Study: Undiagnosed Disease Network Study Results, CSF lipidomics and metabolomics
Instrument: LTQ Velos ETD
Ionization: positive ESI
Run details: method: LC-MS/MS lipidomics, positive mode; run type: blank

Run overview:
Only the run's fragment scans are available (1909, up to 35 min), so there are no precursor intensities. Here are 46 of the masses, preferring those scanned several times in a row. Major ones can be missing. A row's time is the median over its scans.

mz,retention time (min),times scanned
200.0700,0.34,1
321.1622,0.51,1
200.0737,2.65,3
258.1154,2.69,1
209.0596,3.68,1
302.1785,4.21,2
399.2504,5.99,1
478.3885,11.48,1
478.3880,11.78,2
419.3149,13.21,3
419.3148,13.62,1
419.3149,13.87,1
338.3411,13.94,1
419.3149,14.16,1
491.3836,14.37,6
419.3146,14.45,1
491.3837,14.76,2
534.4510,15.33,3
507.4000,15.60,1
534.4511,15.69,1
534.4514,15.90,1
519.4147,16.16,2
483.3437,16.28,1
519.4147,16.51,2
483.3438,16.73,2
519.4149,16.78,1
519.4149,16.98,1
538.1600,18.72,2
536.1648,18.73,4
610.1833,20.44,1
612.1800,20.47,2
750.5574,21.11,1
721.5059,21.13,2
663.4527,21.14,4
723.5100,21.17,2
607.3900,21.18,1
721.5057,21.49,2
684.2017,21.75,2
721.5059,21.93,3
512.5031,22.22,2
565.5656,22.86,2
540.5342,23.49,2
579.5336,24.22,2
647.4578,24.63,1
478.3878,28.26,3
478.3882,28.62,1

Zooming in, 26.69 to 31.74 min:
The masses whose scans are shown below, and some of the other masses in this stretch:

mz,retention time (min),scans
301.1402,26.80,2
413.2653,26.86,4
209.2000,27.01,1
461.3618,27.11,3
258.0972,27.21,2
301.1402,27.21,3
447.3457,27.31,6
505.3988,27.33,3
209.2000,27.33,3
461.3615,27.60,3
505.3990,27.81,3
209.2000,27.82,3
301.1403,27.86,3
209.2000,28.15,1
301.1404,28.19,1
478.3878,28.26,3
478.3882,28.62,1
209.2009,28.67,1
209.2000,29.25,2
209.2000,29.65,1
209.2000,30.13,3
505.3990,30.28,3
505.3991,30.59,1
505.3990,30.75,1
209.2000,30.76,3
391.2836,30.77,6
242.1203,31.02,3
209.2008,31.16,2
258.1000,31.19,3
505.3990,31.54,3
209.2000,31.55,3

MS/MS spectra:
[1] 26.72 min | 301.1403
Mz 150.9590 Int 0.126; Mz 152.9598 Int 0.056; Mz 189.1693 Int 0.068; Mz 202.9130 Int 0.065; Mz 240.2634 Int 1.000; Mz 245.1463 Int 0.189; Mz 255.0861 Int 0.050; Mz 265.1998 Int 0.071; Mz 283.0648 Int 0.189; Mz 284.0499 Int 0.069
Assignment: Tentative composition C16H22NaO4+. A better scan would help confirm this.

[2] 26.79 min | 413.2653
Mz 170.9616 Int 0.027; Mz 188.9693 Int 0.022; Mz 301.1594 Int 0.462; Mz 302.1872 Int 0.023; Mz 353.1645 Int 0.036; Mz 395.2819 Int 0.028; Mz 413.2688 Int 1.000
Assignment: Tentative composition C24H38NaO4+. Another ion of the same compound would help confirm this.

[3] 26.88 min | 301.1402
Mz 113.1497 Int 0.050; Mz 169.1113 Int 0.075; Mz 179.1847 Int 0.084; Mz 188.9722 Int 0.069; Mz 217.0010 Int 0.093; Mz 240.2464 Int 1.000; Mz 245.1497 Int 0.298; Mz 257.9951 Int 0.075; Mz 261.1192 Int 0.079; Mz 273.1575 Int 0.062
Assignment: Tentative composition C16H22NaO4+. A better scan would help confirm this.

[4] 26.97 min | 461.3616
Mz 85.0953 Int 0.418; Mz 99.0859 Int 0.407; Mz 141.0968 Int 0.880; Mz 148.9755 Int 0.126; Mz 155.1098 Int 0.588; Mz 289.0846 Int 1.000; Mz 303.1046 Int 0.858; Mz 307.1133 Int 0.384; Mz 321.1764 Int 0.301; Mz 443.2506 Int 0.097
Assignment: Tentative composition C29H49O4+. A better scan would help confirm this. Much of the strong signal is not assigned to this ion.

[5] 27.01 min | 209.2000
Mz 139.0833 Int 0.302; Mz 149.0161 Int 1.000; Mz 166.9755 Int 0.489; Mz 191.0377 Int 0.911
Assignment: Tentative composition C13H25N2+. A better scan would help confirm this. Much of the strong signal is not assigned to this ion.

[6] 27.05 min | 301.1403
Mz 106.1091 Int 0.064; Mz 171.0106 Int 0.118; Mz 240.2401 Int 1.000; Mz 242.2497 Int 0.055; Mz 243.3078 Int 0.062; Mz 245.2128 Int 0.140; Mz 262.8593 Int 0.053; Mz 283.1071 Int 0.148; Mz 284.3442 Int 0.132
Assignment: Tentative composition C16H22NaO4+. A better scan would help confirm this.

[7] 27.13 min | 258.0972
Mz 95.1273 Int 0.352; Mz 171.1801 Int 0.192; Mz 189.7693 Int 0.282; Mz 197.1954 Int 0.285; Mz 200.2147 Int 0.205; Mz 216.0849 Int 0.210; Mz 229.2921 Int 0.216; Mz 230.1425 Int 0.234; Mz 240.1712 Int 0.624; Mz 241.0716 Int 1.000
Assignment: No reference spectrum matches. No formula scored well. Losses from the precursor: NH3 to 241.0716.

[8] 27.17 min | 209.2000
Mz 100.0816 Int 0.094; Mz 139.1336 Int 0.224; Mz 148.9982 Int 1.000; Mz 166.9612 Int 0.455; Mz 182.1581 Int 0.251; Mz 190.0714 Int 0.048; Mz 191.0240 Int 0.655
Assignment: The ion is C13H25N2+. A better scan would help confirm this. Much of the strong signal is not assigned to this ion.

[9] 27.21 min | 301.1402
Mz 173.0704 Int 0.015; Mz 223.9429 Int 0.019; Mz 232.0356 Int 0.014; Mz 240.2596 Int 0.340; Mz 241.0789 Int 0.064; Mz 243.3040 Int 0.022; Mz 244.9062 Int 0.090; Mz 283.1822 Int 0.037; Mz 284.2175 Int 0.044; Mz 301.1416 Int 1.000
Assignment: Tentative composition C16H22NaO4+. A better scan would help confirm this.

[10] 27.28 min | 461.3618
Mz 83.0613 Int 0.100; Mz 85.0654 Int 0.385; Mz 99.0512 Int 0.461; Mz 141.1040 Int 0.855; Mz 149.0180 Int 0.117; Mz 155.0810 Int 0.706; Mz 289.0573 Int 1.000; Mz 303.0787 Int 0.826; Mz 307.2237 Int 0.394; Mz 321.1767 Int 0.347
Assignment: Tentative composition C29H49O4+. Another ion of the same compound would help confirm this. Much of the strong signal is not assigned to this ion.

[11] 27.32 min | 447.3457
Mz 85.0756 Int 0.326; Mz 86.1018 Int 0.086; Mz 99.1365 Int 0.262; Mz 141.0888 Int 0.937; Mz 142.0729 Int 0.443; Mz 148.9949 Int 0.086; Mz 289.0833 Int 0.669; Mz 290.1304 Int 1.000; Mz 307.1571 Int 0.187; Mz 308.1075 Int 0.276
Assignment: Tentative composition C28H47O4+. A better scan would help confirm this. Much of the strong signal is not assigned to this ion.

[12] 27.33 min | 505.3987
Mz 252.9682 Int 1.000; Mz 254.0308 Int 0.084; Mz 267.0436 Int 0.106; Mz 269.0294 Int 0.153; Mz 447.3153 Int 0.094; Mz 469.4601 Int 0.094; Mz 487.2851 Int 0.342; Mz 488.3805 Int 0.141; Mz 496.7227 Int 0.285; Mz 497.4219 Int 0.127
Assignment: Tentative composition C30H53N2O4+. A better scan would help confirm this. Much of the strong signal is not assigned to this ion.

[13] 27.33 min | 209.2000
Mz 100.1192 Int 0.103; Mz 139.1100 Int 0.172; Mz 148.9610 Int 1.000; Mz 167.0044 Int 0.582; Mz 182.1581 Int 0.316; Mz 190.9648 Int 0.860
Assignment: Tentative composition C13H25N2+. A better scan would help confirm this. Much of the strong signal is not assigned to this ion.

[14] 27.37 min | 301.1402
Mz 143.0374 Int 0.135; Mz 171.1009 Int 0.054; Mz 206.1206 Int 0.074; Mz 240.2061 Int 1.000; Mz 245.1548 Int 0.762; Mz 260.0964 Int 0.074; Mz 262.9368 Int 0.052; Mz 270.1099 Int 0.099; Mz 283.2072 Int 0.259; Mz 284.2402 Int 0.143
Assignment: Tentative composition C16H22NaO4+. A better scan would help confirm this.

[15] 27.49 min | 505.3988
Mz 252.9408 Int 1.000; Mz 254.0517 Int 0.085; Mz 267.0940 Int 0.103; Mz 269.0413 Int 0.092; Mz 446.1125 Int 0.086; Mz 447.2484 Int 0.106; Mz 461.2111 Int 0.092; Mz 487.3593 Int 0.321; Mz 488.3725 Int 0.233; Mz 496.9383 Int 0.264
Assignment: Tentative composition C30H53N2O4+. A better scan would help confirm this. Much of the strong signal is not assigned to this ion.

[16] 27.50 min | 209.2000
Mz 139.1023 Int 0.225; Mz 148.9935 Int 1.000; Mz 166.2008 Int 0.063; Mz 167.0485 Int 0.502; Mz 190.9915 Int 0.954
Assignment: Tentative composition C13H25N2+. A better scan would help confirm this. Much of the strong signal is not assigned to this ion.

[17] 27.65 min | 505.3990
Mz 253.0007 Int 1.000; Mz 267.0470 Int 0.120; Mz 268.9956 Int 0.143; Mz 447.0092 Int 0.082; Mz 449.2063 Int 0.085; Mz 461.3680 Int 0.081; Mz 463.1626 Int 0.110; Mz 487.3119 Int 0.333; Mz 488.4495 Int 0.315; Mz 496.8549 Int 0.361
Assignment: Tentative composition C30H53N2O4+. A better scan would help confirm this. Much of the strong signal is not assigned to this ion.

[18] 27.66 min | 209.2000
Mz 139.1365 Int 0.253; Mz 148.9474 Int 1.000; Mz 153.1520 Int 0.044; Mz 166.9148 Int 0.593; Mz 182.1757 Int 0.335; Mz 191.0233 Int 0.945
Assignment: Tentative composition C13H25N2+. A better scan would help confirm this. Much of the strong signal is not assigned to this ion.

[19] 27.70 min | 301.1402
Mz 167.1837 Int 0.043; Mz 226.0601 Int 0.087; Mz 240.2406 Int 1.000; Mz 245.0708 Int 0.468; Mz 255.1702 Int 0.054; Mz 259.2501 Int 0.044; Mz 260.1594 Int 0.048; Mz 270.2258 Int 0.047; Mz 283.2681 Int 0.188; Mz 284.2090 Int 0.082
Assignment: Tentative composition C16H22NaO4+. A better scan would help confirm this.

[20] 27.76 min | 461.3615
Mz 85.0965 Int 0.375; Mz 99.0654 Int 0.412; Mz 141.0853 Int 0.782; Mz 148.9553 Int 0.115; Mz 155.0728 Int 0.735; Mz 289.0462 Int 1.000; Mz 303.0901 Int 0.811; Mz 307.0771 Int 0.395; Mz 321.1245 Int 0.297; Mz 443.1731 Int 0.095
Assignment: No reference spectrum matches. No formula scored well. Fragments with one fitting formula: 99.0654 C3H7N4+.

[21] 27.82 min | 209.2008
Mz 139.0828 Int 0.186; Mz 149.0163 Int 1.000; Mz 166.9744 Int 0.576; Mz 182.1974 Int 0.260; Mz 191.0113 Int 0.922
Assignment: The ion is C13H25N2+. A better scan would help confirm this. Much of the strong signal is not assigned to this ion.

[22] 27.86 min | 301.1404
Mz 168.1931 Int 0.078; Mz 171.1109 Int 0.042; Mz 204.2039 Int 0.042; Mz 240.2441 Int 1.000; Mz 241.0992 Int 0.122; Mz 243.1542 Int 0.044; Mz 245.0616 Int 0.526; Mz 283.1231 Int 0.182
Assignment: Tentative composition C16H22NaO4+. A better scan would help confirm this.

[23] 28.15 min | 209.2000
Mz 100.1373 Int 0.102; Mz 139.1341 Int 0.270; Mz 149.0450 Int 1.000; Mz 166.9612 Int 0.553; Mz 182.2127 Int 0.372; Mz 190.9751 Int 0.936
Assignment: Tentative composition C13H25N2+. A better scan would help confirm this. Much of the strong signal is not assigned to this ion.

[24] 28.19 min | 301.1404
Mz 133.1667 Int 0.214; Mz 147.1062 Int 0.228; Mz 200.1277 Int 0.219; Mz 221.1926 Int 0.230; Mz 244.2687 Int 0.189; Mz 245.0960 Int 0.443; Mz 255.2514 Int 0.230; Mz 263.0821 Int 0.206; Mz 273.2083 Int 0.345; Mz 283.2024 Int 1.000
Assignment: The ion is C16H22NaO4+. Another ion of the same compound would help confirm this.

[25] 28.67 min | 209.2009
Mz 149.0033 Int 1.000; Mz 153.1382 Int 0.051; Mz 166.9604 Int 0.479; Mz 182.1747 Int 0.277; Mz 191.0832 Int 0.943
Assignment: Tentative composition C13H25N2+. A better scan would help confirm this. Much of the strong signal is not assigned to this ion.

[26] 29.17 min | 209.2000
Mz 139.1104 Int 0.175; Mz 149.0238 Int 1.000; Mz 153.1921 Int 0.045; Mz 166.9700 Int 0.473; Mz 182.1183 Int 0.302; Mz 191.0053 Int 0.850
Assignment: The ion is C13H25N2+. A better scan would help confirm this. Much of the strong signal is not assigned to this ion.

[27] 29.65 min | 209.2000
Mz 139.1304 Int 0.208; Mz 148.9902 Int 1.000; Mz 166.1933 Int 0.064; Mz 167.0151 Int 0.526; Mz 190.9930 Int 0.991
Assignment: Tentative composition C13H25N2+. A better scan would help confirm this. Much of the strong signal is not assigned to this ion.

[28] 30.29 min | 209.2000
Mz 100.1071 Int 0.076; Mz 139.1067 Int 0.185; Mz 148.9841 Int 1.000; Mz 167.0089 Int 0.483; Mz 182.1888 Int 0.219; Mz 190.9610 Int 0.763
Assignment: Likely siloxane background ion. A better scan would help confirm this.

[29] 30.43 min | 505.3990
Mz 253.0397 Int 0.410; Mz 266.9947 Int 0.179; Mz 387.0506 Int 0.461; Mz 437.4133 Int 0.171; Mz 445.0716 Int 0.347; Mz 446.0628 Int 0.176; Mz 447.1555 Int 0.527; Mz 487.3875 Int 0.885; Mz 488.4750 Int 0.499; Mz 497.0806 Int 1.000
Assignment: Tentative composition C30H53N2O4+. A better scan would help confirm this.

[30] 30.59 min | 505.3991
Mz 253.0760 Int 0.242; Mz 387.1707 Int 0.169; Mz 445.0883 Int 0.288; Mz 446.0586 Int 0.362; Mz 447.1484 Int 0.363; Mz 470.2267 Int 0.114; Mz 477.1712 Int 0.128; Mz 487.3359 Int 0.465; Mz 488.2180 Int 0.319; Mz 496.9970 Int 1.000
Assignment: Tentative composition C30H53N2O4+. A better scan would help confirm this. Much of the strong signal is not assigned to this ion.

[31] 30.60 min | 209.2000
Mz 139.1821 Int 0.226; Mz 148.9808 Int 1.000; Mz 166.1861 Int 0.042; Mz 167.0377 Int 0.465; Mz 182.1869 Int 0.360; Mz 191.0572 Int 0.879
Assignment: Likely siloxane background ion. A better scan would help confirm this.

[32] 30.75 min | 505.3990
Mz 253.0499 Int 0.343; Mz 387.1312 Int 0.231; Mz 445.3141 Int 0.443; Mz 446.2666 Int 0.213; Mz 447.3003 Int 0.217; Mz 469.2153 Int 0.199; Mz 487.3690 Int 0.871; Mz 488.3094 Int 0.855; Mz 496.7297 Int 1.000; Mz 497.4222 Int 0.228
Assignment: Tentative composition C30H53N2O4+. A better scan would help confirm this.

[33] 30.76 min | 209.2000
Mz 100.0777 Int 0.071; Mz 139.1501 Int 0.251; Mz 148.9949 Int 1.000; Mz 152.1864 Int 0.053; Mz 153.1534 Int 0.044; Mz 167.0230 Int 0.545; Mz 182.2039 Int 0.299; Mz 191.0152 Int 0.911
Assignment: Likely siloxane background ion. A better scan would help confirm this.

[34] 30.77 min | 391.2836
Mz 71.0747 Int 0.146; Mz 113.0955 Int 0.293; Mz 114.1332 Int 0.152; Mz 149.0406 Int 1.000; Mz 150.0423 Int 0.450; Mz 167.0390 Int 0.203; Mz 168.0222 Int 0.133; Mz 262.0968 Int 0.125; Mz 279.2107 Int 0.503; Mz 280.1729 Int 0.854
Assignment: Tentative composition C24H39O4+. A better scan would help confirm this. Much of the strong signal is not assigned to this ion.

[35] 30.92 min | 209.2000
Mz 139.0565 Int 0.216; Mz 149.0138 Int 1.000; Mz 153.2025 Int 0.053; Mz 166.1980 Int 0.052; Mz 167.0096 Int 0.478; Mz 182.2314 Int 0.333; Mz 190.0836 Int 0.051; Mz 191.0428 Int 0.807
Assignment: Likely siloxane background ion. A better scan would help confirm this.

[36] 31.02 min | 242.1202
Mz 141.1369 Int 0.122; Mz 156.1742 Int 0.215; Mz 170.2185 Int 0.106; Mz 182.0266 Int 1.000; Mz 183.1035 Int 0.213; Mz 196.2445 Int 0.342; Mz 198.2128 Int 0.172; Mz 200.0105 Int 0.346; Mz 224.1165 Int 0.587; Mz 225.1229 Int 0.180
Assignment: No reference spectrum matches. No formula scored well.

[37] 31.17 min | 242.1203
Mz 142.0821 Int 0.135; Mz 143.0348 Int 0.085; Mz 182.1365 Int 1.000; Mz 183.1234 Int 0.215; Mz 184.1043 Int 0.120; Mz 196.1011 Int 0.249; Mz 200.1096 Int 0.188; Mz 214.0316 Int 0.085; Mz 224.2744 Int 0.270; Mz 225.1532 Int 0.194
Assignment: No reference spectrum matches. No formula scored well. Losses from the precursor: C2H2O to 200.1096.

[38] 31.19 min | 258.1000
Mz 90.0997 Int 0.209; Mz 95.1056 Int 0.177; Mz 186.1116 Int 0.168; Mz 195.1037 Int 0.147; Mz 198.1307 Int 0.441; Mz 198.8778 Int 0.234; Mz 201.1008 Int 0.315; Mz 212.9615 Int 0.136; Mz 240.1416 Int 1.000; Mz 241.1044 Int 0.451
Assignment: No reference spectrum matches. No formula scored well.

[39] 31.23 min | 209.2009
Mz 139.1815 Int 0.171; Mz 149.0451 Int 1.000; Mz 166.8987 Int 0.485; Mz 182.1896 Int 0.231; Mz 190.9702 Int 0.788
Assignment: Likely siloxane background ion. A better scan would help confirm this.

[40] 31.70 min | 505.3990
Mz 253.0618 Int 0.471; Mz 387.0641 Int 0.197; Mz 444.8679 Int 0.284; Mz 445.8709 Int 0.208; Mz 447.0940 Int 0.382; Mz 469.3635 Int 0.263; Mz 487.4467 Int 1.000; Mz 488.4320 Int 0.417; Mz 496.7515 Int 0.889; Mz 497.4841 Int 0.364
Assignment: Tentative composition C30H53N2O4+. A better scan would help confirm this. Much of the strong signal is not assigned to this ion.

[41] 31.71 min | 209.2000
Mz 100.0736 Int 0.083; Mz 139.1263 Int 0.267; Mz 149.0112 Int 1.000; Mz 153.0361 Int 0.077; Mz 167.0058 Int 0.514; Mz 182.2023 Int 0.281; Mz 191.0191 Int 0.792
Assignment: Tentative composition C13H25N2+. A better scan would help confirm this. Much of the strong signal is not assigned to this ion.

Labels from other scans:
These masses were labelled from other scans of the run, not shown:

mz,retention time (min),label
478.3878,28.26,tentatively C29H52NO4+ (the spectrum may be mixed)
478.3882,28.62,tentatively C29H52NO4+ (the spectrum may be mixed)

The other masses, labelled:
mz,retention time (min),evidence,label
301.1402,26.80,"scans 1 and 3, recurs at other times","tentatively C16H22NaO4+ (perhaps background, or a peak's tail)"
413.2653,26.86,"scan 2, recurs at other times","tentatively C24H38NaO4+ (perhaps background, or a peak's tail)"
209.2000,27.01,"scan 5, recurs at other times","tentatively C13H25N2+ (the spectrum may be mixed) (perhaps background, or a peak's tail)"
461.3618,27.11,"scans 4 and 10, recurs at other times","tentatively C29H49O4+ (the spectrum may be mixed) (perhaps background, or a peak's tail)"
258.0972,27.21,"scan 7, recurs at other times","unassigned (perhaps background, or a peak's tail)"
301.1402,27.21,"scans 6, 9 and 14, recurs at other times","tentatively C16H22NaO4+ (perhaps background, or a peak's tail)"
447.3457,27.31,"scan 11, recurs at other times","tentatively C28H47O4+ (the spectrum may be mixed) (perhaps background, or a peak's tail)"
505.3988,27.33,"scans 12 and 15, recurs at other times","tentatively C30H53N2O4+ (the spectrum may be mixed) (perhaps background, or a peak's tail)"
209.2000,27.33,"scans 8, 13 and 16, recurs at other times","probably C13H25N2+ (the spectrum may be mixed) (perhaps background, or a peak's tail)"
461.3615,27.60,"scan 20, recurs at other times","unassigned (perhaps background, or a peak's tail)"
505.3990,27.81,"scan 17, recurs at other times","tentatively C30H53N2O4+ (the spectrum may be mixed) (perhaps background, or a peak's tail)"
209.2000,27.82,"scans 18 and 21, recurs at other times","tentatively C13H25N2+ (the spectrum may be mixed) (perhaps background, or a peak's tail)"
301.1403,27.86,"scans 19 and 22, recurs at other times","tentatively C16H22NaO4+ (perhaps background, or a peak's tail)"
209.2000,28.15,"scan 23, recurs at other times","tentatively C13H25N2+ (the spectrum may be mixed) (perhaps background, or a peak's tail)"
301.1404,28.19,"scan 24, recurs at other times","probably C16H22NaO4+ (perhaps background, or a peak's tail)"
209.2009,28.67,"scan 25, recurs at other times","tentatively C13H25N2+ (the spectrum may be mixed) (perhaps background, or a peak's tail)"
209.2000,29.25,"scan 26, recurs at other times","probably C13H25N2+ (the spectrum may be mixed) (perhaps background, or a peak's tail)"
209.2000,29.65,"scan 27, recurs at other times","tentatively C13H25N2+ (the spectrum may be mixed) (perhaps background, or a peak's tail)"
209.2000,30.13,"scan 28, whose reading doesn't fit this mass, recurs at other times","unassigned (perhaps background, or a peak's tail)"
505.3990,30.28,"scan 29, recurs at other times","tentatively C30H53N2O4+ (perhaps background, or a peak's tail)"
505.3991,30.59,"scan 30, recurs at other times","tentatively C30H53N2O4+ (the spectrum may be mixed) (perhaps background, or a peak's tail)"
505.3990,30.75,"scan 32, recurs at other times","tentatively C30H53N2O4+ (perhaps background, or a peak's tail)"
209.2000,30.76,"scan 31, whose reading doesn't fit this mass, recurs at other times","unassigned (perhaps background, or a peak's tail)"
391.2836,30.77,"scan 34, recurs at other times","tentatively C24H39O4+ (the spectrum may be mixed) (perhaps background, or a peak's tail)"
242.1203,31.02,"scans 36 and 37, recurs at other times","unassigned (perhaps background, or a peak's tail)"
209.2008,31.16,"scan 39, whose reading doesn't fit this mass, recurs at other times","unassigned (perhaps background, or a peak's tail)"
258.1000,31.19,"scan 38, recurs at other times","unassigned (perhaps background, or a peak's tail)"
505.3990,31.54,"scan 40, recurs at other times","tentatively C30H53N2O4+ (the spectrum may be mixed) (perhaps background, or a peak's tail)"
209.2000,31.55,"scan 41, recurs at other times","tentatively C13H25N2+ (the spectrum may be mixed) (perhaps background, or a peak's tail)"